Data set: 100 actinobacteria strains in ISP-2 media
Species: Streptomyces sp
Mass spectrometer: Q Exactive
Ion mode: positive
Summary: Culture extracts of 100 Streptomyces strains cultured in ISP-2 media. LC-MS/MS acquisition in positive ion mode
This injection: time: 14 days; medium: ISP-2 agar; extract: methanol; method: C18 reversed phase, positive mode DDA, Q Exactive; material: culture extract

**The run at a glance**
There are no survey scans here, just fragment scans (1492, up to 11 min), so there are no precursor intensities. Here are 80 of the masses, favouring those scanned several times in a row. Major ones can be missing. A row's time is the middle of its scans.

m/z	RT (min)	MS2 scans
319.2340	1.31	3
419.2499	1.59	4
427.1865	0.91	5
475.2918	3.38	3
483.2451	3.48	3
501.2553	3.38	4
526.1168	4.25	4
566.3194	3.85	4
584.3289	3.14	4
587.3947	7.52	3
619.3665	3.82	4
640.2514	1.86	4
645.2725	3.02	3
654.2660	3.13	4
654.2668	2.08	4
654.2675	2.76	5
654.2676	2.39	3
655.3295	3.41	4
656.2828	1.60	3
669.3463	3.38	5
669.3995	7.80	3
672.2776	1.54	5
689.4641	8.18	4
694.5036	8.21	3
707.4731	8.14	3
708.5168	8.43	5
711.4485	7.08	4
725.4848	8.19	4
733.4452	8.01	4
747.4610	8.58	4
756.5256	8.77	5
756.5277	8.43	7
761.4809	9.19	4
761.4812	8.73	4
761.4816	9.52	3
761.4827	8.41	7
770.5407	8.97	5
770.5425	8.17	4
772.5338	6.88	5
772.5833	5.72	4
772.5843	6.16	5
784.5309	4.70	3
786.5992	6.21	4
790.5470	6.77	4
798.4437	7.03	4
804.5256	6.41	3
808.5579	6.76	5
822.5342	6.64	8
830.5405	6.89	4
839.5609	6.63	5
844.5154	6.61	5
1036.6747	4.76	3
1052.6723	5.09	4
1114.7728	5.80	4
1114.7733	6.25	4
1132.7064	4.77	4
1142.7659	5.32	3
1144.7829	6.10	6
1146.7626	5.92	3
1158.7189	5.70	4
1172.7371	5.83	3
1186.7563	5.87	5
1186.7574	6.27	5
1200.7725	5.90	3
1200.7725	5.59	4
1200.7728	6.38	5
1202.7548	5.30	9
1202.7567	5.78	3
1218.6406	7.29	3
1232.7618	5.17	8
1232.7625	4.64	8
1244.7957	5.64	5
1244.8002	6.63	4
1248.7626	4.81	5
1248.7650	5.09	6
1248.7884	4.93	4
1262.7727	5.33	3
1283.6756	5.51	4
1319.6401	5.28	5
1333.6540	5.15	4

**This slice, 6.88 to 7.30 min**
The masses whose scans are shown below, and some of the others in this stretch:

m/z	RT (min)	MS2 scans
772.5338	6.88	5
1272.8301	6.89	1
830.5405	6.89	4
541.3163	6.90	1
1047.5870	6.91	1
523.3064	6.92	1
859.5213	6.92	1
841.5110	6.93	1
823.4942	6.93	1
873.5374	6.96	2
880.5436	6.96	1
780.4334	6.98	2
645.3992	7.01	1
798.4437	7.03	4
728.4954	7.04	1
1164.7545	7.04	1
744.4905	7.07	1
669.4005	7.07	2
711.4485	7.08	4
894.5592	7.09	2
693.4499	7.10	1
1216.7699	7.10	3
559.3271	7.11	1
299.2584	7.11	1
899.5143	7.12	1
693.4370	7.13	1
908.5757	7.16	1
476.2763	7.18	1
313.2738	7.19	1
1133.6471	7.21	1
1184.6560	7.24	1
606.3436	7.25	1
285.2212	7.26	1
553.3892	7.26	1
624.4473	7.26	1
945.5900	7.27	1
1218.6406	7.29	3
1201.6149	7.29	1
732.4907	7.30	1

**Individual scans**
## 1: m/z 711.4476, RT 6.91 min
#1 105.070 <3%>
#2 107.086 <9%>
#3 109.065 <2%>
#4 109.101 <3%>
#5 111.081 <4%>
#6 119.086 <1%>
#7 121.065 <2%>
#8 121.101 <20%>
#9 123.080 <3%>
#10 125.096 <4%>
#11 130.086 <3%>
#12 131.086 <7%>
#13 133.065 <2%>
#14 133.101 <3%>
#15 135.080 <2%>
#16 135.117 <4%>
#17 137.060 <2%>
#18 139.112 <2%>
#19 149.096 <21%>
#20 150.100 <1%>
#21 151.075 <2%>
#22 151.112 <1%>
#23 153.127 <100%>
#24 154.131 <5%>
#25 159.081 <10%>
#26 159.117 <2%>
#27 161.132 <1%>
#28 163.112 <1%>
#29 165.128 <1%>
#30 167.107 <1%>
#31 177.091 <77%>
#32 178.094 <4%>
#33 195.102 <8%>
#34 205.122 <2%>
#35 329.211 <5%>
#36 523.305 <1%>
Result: [M+H-H2O]+ of C42H64O10; a weak lead is CCC(C=CC(=O)C(C)C(O)C(C)C1OC(=O)C=CC=CC(C)C(C(C)C(O)C(C)C(=O)C=CC(CC)C(C)O)OC(=O)C=CC=CC1C)C(C)O or something close to it.
Peak assignments: 107.086 C8H11+ | 121.101 C9H13+ | 131.086 C10H11+ | 135.117 C10H15+ | 149.096 C10H13O+ | 153.127 C10H17O+ | 159.081 C11H11O+ | 177.091 C11H13O2+ | 195.102 C11H15O3+ | 329.211 C21H29O3+
Candidates for C42H64O10 [M+H-H2O]+, with the chance of each: 0.22 CCC(C=CC(=O)C(C)C(O)C(C)C1OC(=O)C=CC=CC(C)C(C(C)C(O)C(C)C(=O)C=CC(CC)C(C)O)OC(=O)C=CC=CC1C)C(C)O | 0.78 not listed

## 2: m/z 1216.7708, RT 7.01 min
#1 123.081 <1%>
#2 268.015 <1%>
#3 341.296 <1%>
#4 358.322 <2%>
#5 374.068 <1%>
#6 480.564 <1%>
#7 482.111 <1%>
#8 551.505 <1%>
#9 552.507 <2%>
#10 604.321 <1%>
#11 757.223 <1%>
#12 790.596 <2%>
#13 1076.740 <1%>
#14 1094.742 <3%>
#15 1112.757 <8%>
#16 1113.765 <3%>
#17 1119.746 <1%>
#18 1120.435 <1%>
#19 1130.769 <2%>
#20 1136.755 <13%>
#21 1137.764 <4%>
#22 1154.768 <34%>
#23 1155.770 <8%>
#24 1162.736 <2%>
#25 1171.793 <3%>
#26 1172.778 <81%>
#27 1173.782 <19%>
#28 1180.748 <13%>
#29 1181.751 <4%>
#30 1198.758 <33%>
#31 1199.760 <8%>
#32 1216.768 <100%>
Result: Ion C62H110N3O20+, likely [M+H]+ of C62H109N3O20; structure open.
Peak assignments: 1112.757 C59H106N3O16+ | 1136.755 C61H106N3O16+ (CH4O4 lost) | 1154.768 C61H108N3O17+ (CH2O3 lost) | 1172.778 C61H110N3O18+ (CO2 lost) | 1180.748 C62H106N3O18+ (2 H2O lost) | 1198.758 C62H108N3O19+ (H2O lost) | 1216.768 C62H110N3O20+ (precursor)
Candidates for C62H109N3O20 [M+H]+, with the chance of each: 0.46 Malolactomycin C, CNC(=N)NCCCCCC=C(C)CC(C)C1OC(=O)C(C)C(O)C(C)=CCC(O)C(C)C(O)CC(O)C(C)C(O)CCC(C)C(O)CC2(O)OC(CC(OC(=O)CC(=O)O)CC(O)CC(O)CC(O)C(C)C(O)C=CC=CC1C)CC(O)C2O | 0.04 CNC(=N)NCCCCCC=C(C)CC(C)C1OC(=O)C(C)C(O)C(C)=CCC(O)C(C)C(O)CC(O)C(C)C(O)CCC(C)C(O)CC2(O)OC(CC(O)CC(OC(=O)CC(=O)O)CC(O)CC(O)C(C)C(O)C=CC=CC1C)CC(O)C2O (in silico) | 0.50 not listed

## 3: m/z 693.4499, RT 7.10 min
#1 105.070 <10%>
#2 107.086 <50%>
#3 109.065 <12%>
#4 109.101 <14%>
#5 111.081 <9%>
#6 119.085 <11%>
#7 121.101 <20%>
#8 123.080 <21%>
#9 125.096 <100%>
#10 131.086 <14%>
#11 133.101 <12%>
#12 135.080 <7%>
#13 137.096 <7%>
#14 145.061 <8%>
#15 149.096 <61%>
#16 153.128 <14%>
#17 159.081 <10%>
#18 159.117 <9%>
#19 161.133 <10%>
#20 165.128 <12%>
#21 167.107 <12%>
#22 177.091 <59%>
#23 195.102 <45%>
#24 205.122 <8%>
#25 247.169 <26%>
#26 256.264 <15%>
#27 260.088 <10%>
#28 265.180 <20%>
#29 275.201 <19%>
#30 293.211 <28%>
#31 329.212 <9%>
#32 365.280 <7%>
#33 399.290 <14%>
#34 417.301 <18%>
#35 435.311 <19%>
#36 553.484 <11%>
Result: Candidate ion formulas, none certain: C39H66O8P+, score 0.71. The first would be C39H65O8P as [M+H]+. If C39H66O8P+: fragment formulas: 435.311 C26H43O5+, 417.301 C26H41O4+, 399.290 C26H39O3+, 329.212 C21H29O3+, 293.211 C18H29O3+, 275.201 C18H27O2+, 265.180 C16H25O3+, 247.169 C16H23O2+, 205.122 C13H17O2+, 195.102 C11H15O3+, 177.091 C11H13O2+, 167.107 C10H15O2+, 165.128 C11H17O+, 161.133 C12H17+, 159.117 C12H15+, 159.081 C11H11O+, 153.128 C10H17O+, 149.096 C10H13O+, 137.096 C9H13O+, 135.080 C9H11O+, 133.101 C10H13+, 131.086 C10H11+, 125.096 C8H13O+, 123.080 C8H11O+, 121.101 C9H13+, 119.085 C9H11+, 111.081 C7H11O+, 109.101 C8H13+, 109.065 C7H9O+, 107.086 C8H11+, 105.070 C8H9+. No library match.

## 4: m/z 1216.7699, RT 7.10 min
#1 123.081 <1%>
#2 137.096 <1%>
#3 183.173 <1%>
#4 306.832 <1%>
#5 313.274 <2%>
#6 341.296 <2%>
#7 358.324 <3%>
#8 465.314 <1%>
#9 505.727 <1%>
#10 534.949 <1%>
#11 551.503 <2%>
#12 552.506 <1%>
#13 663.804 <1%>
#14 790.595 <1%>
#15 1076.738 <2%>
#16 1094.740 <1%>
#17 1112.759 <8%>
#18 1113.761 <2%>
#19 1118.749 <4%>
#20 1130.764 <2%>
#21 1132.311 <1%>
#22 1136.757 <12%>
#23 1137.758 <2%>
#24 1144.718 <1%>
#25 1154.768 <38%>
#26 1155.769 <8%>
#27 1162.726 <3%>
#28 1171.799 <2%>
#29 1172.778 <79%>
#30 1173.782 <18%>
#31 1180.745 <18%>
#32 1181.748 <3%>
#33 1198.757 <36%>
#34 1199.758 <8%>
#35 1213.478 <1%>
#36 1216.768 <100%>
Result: Ion C62H110N3O20+, likely [M+H]+ of C62H109N3O20; structure open.
Peak assignments: 1112.759 C59H106N3O16+ | 1118.749 C61H104N3O15+ | 1136.757 C61H106N3O16+ (CH4O4 lost) | 1154.768 C61H108N3O17+ (CH2O3 lost) | 1172.778 C61H110N3O18+ (CO2 lost) | 1180.745 C62H106N3O18+ (2 H2O lost) | 1198.757 C62H108N3O19+ (H2O lost) | 1216.768 C62H110N3O20+ (precursor)
Candidates for C62H109N3O20 [M+H]+, with the chance of each: 0.46 Malolactomycin C, CNC(=N)NCCCCCC=C(C)CC(C)C1OC(=O)C(C)C(O)C(C)=CCC(O)C(C)C(O)CC(O)C(C)C(O)CCC(C)C(O)CC2(O)OC(CC(OC(=O)CC(=O)O)CC(O)CC(O)CC(O)C(C)C(O)C=CC=CC1C)CC(O)C2O | 0.04 CNC(=N)NCCCCCC=C(C)CC(C)C1OC(=O)C(C)C(O)C(C)=CCC(O)C(C)C(O)CC(O)C(C)C(O)CCC(C)C(O)CC2(O)OC(CC(O)CC(OC(=O)CC(=O)O)CC(O)CC(O)C(C)C(O)C=CC=CC1C)CC(O)C2O (in silico) | 0.50 not listed

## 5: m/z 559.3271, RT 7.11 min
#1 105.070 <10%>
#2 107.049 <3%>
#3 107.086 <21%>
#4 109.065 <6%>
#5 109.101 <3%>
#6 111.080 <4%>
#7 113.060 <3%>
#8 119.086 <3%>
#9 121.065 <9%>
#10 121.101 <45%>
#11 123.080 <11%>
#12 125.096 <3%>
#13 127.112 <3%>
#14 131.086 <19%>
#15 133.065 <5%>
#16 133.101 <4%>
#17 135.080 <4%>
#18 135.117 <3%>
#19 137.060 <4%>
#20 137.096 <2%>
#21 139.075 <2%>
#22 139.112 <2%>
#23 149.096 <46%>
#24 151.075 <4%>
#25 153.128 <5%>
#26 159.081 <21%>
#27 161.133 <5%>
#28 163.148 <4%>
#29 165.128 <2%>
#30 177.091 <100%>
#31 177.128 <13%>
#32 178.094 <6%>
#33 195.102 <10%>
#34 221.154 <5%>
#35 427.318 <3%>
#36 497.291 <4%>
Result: Best ion formula, uncertain: C32H47O8+. Another ion of the same compound would help confirm this.
Peak assignments: 105.070 C8H9+ | 107.086 C8H11+ | 109.065 C7H9O+ | 111.080 C7H11O+ | 121.065 C8H9O+ | 121.101 C9H13+ | 123.080 C8H11O+ | 131.086 C10H11+ | 133.065 C9H9O+ | 135.080 C9H11O+ | 137.060 C8H9O2+ | 149.096 C10H13O+ | 151.075 C9H11O2+ | 153.128 C10H17O+ | 159.081 C11H11O+ | 161.133 C12H17+ | 163.148 C12H19+ | 177.091 C11H13O2+ | 177.128 C12H17O+ | 195.102 C11H15O3+ | 221.154 C14H21O2+

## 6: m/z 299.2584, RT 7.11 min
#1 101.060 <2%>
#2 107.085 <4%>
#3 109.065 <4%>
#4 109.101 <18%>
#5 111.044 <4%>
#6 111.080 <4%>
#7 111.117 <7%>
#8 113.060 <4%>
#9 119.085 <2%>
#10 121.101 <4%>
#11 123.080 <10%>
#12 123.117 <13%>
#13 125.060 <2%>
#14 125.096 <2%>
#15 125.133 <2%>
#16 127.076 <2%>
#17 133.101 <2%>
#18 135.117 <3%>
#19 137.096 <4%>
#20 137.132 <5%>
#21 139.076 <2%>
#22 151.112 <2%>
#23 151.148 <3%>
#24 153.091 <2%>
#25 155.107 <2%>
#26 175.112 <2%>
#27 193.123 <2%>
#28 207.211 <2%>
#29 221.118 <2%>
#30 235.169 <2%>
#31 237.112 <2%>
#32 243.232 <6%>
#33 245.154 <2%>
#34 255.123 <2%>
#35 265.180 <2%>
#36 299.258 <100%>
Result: Ion formula C18H35O3+; adduct and structure open.
Peak assignments: 101.060 C5H9O2+ | 107.085 C8H11+ | 109.065 C7H9O+ | 109.101 C8H13+ | 111.044 C6H7O2+ | 111.080 C7H11O+ | 111.117 C8H15+ | 113.060 C6H9O2+ | 119.085 C9H11+ | 121.101 C9H13+ | 123.080 C8H11O+ | 123.117 C9H15+ | 125.060 C7H9O2+ | 125.096 C8H13O+ | 125.133 C9H17+ | 127.076 C7H11O2+ | 133.101 C10H13+ | 135.117 C10H15+ | 137.096 C9H13O+ | 137.132 C10H17+ | 139.076 C8H11O2+ | 151.112 C10H15O+ | 151.148 C11H19+ | 153.091 C9H13O2+ | 155.107 C9H15O2+ | 207.211 C15H27+ (C3H8O3 lost) | 243.232 C15H31O2+ (C3H4O lost) | 299.258 C18H35O3+ (precursor)

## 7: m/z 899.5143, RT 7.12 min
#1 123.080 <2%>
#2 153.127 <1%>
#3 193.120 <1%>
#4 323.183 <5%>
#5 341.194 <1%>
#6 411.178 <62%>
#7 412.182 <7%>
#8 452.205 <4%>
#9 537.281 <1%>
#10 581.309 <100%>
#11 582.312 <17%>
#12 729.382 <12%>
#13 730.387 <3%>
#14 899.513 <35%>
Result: [M+Na]+ of C48H76O14; best candidate, uncertain: CCC(C=CC(=O)C(C)C(O)C(C)C1OC(=O)C=CC=CC(C)C(C(C)C(O)C(C)C2(O)CC(OC3CC(O)C(O)C(C)O3)C(CC)C(C)O2)OC(=O)C=CC=CC1C)C(C)O. Likely class: Macrolides and analogues.
Peak assignments: 323.183 C16H28NaO5+ | 411.178 C22H28NaO6+ | 581.309 C32H46NaO8+ | 729.382 C38H58NaO12+ | 899.513 C48H76NaO14+ (precursor)
Candidates for C48H76O14 [M+Na]+, with the chance of each: 0.50 CCC(C=CC(=O)C(C)C(O)C(C)C1OC(=O)C=CC=CC(C)C(C(C)C(O)C(C)C2(O)CC(OC3CC(O)C(O)C(C)O3)C(CC)C(C)O2)OC(=O)C=CC=CC1C)C(C)O | 0.50 not listed

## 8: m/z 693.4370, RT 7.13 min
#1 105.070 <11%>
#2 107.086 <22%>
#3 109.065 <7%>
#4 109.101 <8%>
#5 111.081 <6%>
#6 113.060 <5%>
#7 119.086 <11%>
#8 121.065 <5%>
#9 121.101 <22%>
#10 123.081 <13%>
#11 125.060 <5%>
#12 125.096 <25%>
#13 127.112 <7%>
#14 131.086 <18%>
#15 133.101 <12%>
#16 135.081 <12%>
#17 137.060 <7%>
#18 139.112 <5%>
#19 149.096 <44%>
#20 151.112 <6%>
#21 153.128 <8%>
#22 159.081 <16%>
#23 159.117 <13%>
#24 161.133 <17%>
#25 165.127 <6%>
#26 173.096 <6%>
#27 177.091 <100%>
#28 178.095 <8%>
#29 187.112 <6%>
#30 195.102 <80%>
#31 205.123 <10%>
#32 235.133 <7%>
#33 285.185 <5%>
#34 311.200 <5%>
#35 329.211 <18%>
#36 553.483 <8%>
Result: This mass peaks at the same time as that of scan 1, and the two masses fit one molecule, C42H64O10, as [M+H-H2O]+ there and [M+H-2H2O]+ here. That would make the ion C42H61O8+.
Peak assignments: 105.070 C8H9+ | 107.086 C8H11+ | 109.065 C7H9O+ | 109.101 C8H13+ | 111.081 C7H11O+ | 113.060 C6H9O2+ | 119.086 C9H11+ | 121.065 C8H9O+ | 121.101 C9H13+ | 123.081 C8H11O+ | 125.060 C7H9O2+ | 125.096 C8H13O+ | 127.112 C8H15O+ | 131.086 C10H11+ | 133.101 C10H13+ | 135.081 C9H11O+ | 137.060 C8H9O2+ | 139.112 C9H15O+ | 149.096 C10H13O+ | 151.112 C10H15O+ | 153.128 C10H17O+ | 159.081 C11H11O+ | 159.117 C12H15+ | 161.133 C12H17+ | 165.127 C11H17O+ | 173.096 C12H13O+ | 177.091 C11H13O2+ | 187.112 C13H15O+ | 195.102 C11H15O3+ | 205.123 C13H17O2+ | 235.133 C14H19O3+ | 285.185 C19H25O2+ | 311.200 C21H27O2+ | 329.211 C21H29O3+

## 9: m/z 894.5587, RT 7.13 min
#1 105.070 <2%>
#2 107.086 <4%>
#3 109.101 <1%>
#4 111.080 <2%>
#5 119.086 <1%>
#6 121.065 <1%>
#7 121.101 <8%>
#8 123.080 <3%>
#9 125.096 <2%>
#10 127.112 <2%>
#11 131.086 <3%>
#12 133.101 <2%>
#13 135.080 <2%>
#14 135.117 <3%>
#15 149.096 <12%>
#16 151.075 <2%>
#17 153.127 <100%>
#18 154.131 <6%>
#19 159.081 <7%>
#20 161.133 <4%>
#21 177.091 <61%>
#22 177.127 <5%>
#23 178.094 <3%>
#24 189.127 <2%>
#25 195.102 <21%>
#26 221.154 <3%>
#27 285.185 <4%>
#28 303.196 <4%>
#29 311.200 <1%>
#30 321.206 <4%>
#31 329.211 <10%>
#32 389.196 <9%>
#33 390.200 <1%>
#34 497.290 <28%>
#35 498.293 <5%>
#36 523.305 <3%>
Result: Comes out with scan 7, and the two masses fit one molecule, C48H76O14, as [M+Na]+ there and [M+NH4]+ here. [M+NH4]+ of C48H76O14; a weak lead is CCC(C=CC(=O)C(C)C(O)C(C)C1OC(=O)C=CC=CC(C)C(C(C)C(O)C(C)C2(O)CC(OC3CC(O)C(O)C(C)O3)C(CC)C(C)O2)OC(=O)C=CC=CC1C)C(C)O or something close to it. Likely class: Macrolides and analogues.
Peak assignments: 107.086 C8H11+ | 121.101 C9H13+ | 149.096 C10H13O+ | 153.127 C10H17O+ | 159.081 C11H11O+ | 177.091 C11H13O2+ | 177.127 C12H17O+ | 195.102 C11H15O3+ | 321.206 C19H29O4+ | 329.211 C21H29O3+ | 389.196 C22H29O6+ | 497.290 C30H41O6+
Candidates for C48H76O14 [M+NH4]+, with the chance of each: 0.29 CCC(C=CC(=O)C(C)C(O)C(C)C1OC(=O)C=CC=CC(C)C(C(C)C(O)C(C)C2(O)CC(OC3CC(O)C(O)C(C)O3)C(CC)C(C)O2)OC(=O)C=CC=CC1C)C(C)O | 0.71 not listed

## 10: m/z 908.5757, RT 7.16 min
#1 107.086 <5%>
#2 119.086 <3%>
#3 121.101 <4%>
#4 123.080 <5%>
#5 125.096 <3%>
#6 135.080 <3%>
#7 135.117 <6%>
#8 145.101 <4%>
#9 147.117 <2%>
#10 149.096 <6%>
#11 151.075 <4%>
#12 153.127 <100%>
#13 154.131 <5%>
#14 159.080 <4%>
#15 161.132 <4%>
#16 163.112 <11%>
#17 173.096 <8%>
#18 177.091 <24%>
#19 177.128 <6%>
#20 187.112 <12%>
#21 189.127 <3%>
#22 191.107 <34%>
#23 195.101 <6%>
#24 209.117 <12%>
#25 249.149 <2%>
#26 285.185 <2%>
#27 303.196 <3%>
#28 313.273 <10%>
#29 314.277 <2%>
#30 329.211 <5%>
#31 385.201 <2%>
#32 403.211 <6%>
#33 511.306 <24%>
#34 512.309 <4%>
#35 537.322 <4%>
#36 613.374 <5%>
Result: By mass alone: 163.112 C11H15O+, 153.127 C10H17O+, 149.096 C10H13O+, 135.117 C10H15+, 107.086 C8H11+. Formula: undetermined. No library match.

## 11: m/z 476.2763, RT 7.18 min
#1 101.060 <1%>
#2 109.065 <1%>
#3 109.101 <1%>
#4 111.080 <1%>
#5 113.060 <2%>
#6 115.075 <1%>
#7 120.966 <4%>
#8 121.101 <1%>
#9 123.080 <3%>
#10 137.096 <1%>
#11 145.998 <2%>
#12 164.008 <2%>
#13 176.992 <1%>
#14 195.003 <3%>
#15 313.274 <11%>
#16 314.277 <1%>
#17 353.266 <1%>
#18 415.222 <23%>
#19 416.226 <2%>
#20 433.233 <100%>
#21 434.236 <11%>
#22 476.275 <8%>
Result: LPE 16:0, C21H44NO7P, [M+Na]+ (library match). Belongs to lysophosphatidylethanolamine.
Peak assignments: 145.998 C2H6NNaO3P+ | 164.008 C2H8NNaO4P+ | 195.003 C3H9NaO6P+ | 313.274 C19H37O3+ | 353.266 C19H38NaO4+ | 415.222 C19H37NaO6P+ (C2H7NO lost) | 433.233 C19H39NaO7P+ (C2H5N lost) | 476.275 C21H44NNaO7P+ (precursor)

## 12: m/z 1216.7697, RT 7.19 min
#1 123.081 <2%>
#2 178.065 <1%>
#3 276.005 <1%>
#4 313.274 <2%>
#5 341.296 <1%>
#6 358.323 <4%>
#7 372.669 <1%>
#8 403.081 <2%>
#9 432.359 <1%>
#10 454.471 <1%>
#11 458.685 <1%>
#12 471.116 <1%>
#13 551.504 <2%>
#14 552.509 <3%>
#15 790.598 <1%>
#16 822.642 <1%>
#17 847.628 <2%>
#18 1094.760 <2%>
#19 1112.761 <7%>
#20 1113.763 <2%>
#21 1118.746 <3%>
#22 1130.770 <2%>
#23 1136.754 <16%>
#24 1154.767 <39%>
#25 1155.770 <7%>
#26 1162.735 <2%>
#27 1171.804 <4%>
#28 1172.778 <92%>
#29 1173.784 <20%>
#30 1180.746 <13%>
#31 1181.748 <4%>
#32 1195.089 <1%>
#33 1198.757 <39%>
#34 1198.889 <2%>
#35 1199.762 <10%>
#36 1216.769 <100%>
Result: Ion C62H110N3O20+, likely [M+H]+ of C62H109N3O20; structure open.
Peak assignments: 1112.761 C59H106N3O16+ | 1154.767 C61H108N3O17+ (CH2O3 lost) | 1172.778 C61H110N3O18+ (CO2 lost) | 1180.746 C62H106N3O18+ (2 H2O lost) | 1198.757 C62H108N3O19+ (H2O lost) | 1216.769 C62H110N3O20+ (precursor)
Candidates for C62H109N3O20 [M+H]+, with the chance of each: 0.46 Malolactomycin C, CNC(=N)NCCCCCC=C(C)CC(C)C1OC(=O)C(C)C(O)C(C)=CCC(O)C(C)C(O)CC(O)C(C)C(O)CCC(C)C(O)CC2(O)OC(CC(OC(=O)CC(=O)O)CC(O)CC(O)CC(O)C(C)C(O)C=CC=CC1C)CC(O)C2O | 0.04 CNC(=N)NCCCCCC=C(C)CC(C)C1OC(=O)C(C)C(O)C(C)=CCC(O)C(C)C(O)CC(O)C(C)C(O)CCC(C)C(O)CC2(O)OC(CC(O)CC(OC(=O)CC(=O)O)CC(O)CC(O)C(C)C(O)C=CC=CC1C)CC(O)C2O (in silico) | 0.50 not listed

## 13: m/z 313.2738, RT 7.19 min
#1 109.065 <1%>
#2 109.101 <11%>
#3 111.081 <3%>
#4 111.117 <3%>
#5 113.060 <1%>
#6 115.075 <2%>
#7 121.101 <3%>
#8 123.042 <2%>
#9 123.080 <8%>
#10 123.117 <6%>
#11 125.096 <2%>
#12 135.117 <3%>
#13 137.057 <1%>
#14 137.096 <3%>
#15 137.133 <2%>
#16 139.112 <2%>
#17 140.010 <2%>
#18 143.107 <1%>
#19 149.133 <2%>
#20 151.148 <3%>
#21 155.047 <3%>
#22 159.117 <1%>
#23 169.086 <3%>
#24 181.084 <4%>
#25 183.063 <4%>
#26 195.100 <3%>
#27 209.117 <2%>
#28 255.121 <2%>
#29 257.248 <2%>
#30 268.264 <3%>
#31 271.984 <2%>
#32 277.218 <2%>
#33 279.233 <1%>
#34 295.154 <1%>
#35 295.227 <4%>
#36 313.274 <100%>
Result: Ion formula C19H37O3+; adduct and structure open.
Peak assignments: 109.065 C7H9O+ | 109.101 C8H13+ | 111.081 C7H11O+ | 111.117 C8H15+ | 113.060 C6H9O2+ | 115.075 C6H11O2+ | 121.101 C9H13+ | 123.080 C8H11O+ | 123.117 C9H15+ | 125.096 C8H13O+ | 135.117 C10H15+ | 137.096 C9H13O+ | 137.133 C10H17+ | 139.112 C9H15O+ | 143.107 C8H15O2+ | 149.133 C11H17+ | 151.148 C11H19+ | 159.117 C12H15+ | 257.248 C16H33O2+ (C3H4O lost) | 279.233 C18H31O2+ | 313.274 C19H37O3+ (precursor)

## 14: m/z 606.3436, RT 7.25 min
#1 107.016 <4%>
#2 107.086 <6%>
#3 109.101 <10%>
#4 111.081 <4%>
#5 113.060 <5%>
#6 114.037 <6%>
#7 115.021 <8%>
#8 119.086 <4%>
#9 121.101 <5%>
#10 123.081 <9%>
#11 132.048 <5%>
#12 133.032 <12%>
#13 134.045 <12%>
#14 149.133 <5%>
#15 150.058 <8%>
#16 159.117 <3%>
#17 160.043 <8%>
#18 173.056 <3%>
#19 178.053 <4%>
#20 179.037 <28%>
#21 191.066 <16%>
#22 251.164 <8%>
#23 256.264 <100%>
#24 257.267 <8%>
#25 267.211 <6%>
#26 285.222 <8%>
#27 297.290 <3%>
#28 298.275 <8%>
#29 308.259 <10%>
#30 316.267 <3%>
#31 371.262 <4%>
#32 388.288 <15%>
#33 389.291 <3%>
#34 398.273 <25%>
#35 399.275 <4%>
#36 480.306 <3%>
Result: By mass alone: 123.081 C8H11O+, 113.060 C6H9O2+, 109.101 C8H13+, 107.086 C8H11+. Formula: undetermined. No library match.

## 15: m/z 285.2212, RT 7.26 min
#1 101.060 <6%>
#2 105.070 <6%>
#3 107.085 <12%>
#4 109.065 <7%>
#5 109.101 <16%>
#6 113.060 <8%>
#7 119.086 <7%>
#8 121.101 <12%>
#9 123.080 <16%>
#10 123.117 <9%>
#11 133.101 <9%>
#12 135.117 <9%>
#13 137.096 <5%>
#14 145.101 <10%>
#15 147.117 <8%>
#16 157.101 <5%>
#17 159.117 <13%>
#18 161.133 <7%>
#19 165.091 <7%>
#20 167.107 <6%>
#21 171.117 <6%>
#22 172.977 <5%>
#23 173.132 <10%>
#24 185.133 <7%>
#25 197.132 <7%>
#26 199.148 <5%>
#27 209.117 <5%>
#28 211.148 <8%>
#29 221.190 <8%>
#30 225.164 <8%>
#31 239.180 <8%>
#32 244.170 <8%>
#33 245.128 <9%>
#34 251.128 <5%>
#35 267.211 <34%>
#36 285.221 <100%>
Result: Ion formula C20H29O+; adduct and structure open.
Peak assignments: 105.070 C8H9+ | 107.085 C8H11+ | 109.065 C7H9O+ | 109.101 C8H13+ | 119.086 C9H11+ | 121.101 C9H13+ | 123.080 C8H11O+ | 123.117 C9H15+ | 133.101 C10H13+ | 135.117 C10H15+ | 137.096 C9H13O+ | 145.101 C11H13+ | 147.117 C11H15+ | 157.101 C12H13+ | 159.117 C12H15+ | 161.133 C12H17+ | 171.117 C13H15+ | 173.132 C13H17+ | 185.133 C14H17+ | 197.132 C15H17+ (C5H12O lost) | 199.148 C15H19+ (C5H10O lost) | 211.148 C16H19+ (C4H10O lost) | 221.190 C15H25O+ (C5H4 lost) | 225.164 C17H21+ (C3H8O lost) | 239.180 C18H23+ (C2H6O lost) | 267.211 C20H27+ (H2O lost) | 285.221 C20H29O+ (precursor)

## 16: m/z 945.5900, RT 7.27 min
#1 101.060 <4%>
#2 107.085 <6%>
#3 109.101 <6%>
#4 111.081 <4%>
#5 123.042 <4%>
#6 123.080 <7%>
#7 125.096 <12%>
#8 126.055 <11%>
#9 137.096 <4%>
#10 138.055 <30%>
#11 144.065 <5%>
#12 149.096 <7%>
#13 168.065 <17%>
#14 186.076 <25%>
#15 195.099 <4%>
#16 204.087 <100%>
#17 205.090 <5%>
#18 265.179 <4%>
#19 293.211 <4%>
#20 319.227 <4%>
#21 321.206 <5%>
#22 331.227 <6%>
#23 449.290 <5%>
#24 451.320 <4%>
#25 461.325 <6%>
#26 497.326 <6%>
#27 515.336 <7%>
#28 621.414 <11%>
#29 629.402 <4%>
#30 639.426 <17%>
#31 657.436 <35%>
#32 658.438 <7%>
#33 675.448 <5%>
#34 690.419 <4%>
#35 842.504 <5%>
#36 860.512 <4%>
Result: Ion C48H85N2O16+, likely [M+NH4]+ of C48H81NO16; structure open. Likely class: Organooxygen compounds.
Peak assignments: 107.085 C8H11+ | 109.101 C8H13+ | 111.081 C7H11O+ | 123.080 C8H11O+ | 125.096 C8H13O+ | 126.055 C6H8NO2+ | 138.055 C7H8NO2+ | 144.065 C6H10NO3+ | 149.096 C10H13O+ | 168.065 C8H10NO3+ | 186.076 C8H12NO4+ | 204.087 C8H14NO5+ | 265.179 C16H25O3+ | 293.211 C18H29O3+ | 321.206 C19H29O4+ | 331.227 C21H31O3+ | 449.290 C26H41O6+ | 451.320 C30H43O3+ | 497.326 C31H45O5+ | 515.336 C31H47O6+ | 675.448 C39H63O9+ | 842.504 C47H72NO12+

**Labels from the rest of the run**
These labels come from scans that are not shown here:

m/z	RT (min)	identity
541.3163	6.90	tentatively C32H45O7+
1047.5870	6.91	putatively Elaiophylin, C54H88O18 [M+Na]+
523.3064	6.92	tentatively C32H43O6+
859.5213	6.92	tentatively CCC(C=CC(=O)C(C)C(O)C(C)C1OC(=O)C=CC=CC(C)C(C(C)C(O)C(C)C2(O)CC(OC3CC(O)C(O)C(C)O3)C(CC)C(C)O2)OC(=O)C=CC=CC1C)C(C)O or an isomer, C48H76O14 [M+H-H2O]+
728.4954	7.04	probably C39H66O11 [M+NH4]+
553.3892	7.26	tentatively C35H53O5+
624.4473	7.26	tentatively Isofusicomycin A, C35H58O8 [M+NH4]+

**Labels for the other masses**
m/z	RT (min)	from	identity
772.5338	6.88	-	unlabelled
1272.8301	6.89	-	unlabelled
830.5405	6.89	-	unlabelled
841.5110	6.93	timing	probably [M+H-2H2O]+ of the molecule that gives 859.5213 (C48H76O14)
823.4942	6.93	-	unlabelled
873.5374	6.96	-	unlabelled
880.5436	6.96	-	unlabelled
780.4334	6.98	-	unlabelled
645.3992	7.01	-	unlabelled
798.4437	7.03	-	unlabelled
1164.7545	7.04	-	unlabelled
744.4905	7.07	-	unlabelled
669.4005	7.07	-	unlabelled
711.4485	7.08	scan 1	tentatively CCC(C=CC(=O)C(C)C(O)C(C)C1OC(=O)C=CC=CC(C)C(C(C)C(O)C(C)C(=O)C=CC(CC)C(C)O)OC(=O)C=CC=CC1C)C(C)O or an isomer, C42H64O10 [M+H-H2O]+
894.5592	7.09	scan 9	tentatively CCC(C=CC(=O)C(C)C(O)C(C)C1OC(=O)C=CC=CC(C)C(C(C)C(O)C(C)C2(O)CC(OC3CC(O)C(O)C(C)O3)C(CC)C(C)O2)OC(=O)C=CC=CC1C)C(C)O or an isomer, C48H76O14 [M+NH4]+
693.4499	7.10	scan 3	unlabelled
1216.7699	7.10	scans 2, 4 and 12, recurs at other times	probably C62H109N3O20 [M+H]+ (perhaps background, or a peak's tail)
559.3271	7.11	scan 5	tentatively C32H47O8+
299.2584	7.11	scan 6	C18H35O3+
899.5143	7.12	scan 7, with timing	probably [M+Na]+ of the molecule that gives 894.5592 (C48H76O14)
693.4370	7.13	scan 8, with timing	probably [M+H-2H2O]+ of the molecule that gives 711.4485 (C42H64O10)
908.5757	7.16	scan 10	unlabelled
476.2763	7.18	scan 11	putatively LPE 16:0, C21H44NO7P [M+Na]+
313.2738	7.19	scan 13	C19H37O3+
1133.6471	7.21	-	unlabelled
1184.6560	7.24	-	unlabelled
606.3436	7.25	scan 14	unlabelled
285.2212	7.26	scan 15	C20H29O+
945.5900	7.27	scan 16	probably C48H81NO16 [M+NH4]+
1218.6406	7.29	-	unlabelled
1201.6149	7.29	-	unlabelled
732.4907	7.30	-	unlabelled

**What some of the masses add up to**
- At 6.92 min, 2 masses probably come from one molecule, tentatively CCC(C=CC(=O)C(C)C(O)C(C)C1OC(=O)C=CC=CC(C)C(C(C)C(O)C(C)C2(O)CC(OC3CC(O)C(O)C(C)O3)C(CC)C(C)O2)OC(=O)C=CC=CC1C)C(C)O or an isomer (C48H76O14): 859.5213 [M+H-H2O]+ and 841.5110 [M+H-2H2O]+.
- At 7.08 min, 2 masses probably come from one molecule, tentatively CCC(C=CC(=O)C(C)C(O)C(C)C1OC(=O)C=CC=CC(C)C(C(C)C(O)C(C)C(=O)C=CC(CC)C(C)O)OC(=O)C=CC=CC1C)C(C)O or an isomer (C42H64O10): 711.4485 [M+H-H2O]+ and 693.4370 [M+H-2H2O]+.
- At 7.09 min, 2 masses probably come from one molecule, tentatively CCC(C=CC(=O)C(C)C(O)C(C)C1OC(=O)C=CC=CC(C)C(C(C)C(O)C(C)C2(O)CC(OC3CC(O)C(O)C(C)O3)C(CC)C(C)O2)OC(=O)C=CC=CC1C)C(C)O or an isomer (C48H76O14): 894.5592 [M+NH4]+ and 899.5143 [M+Na]+.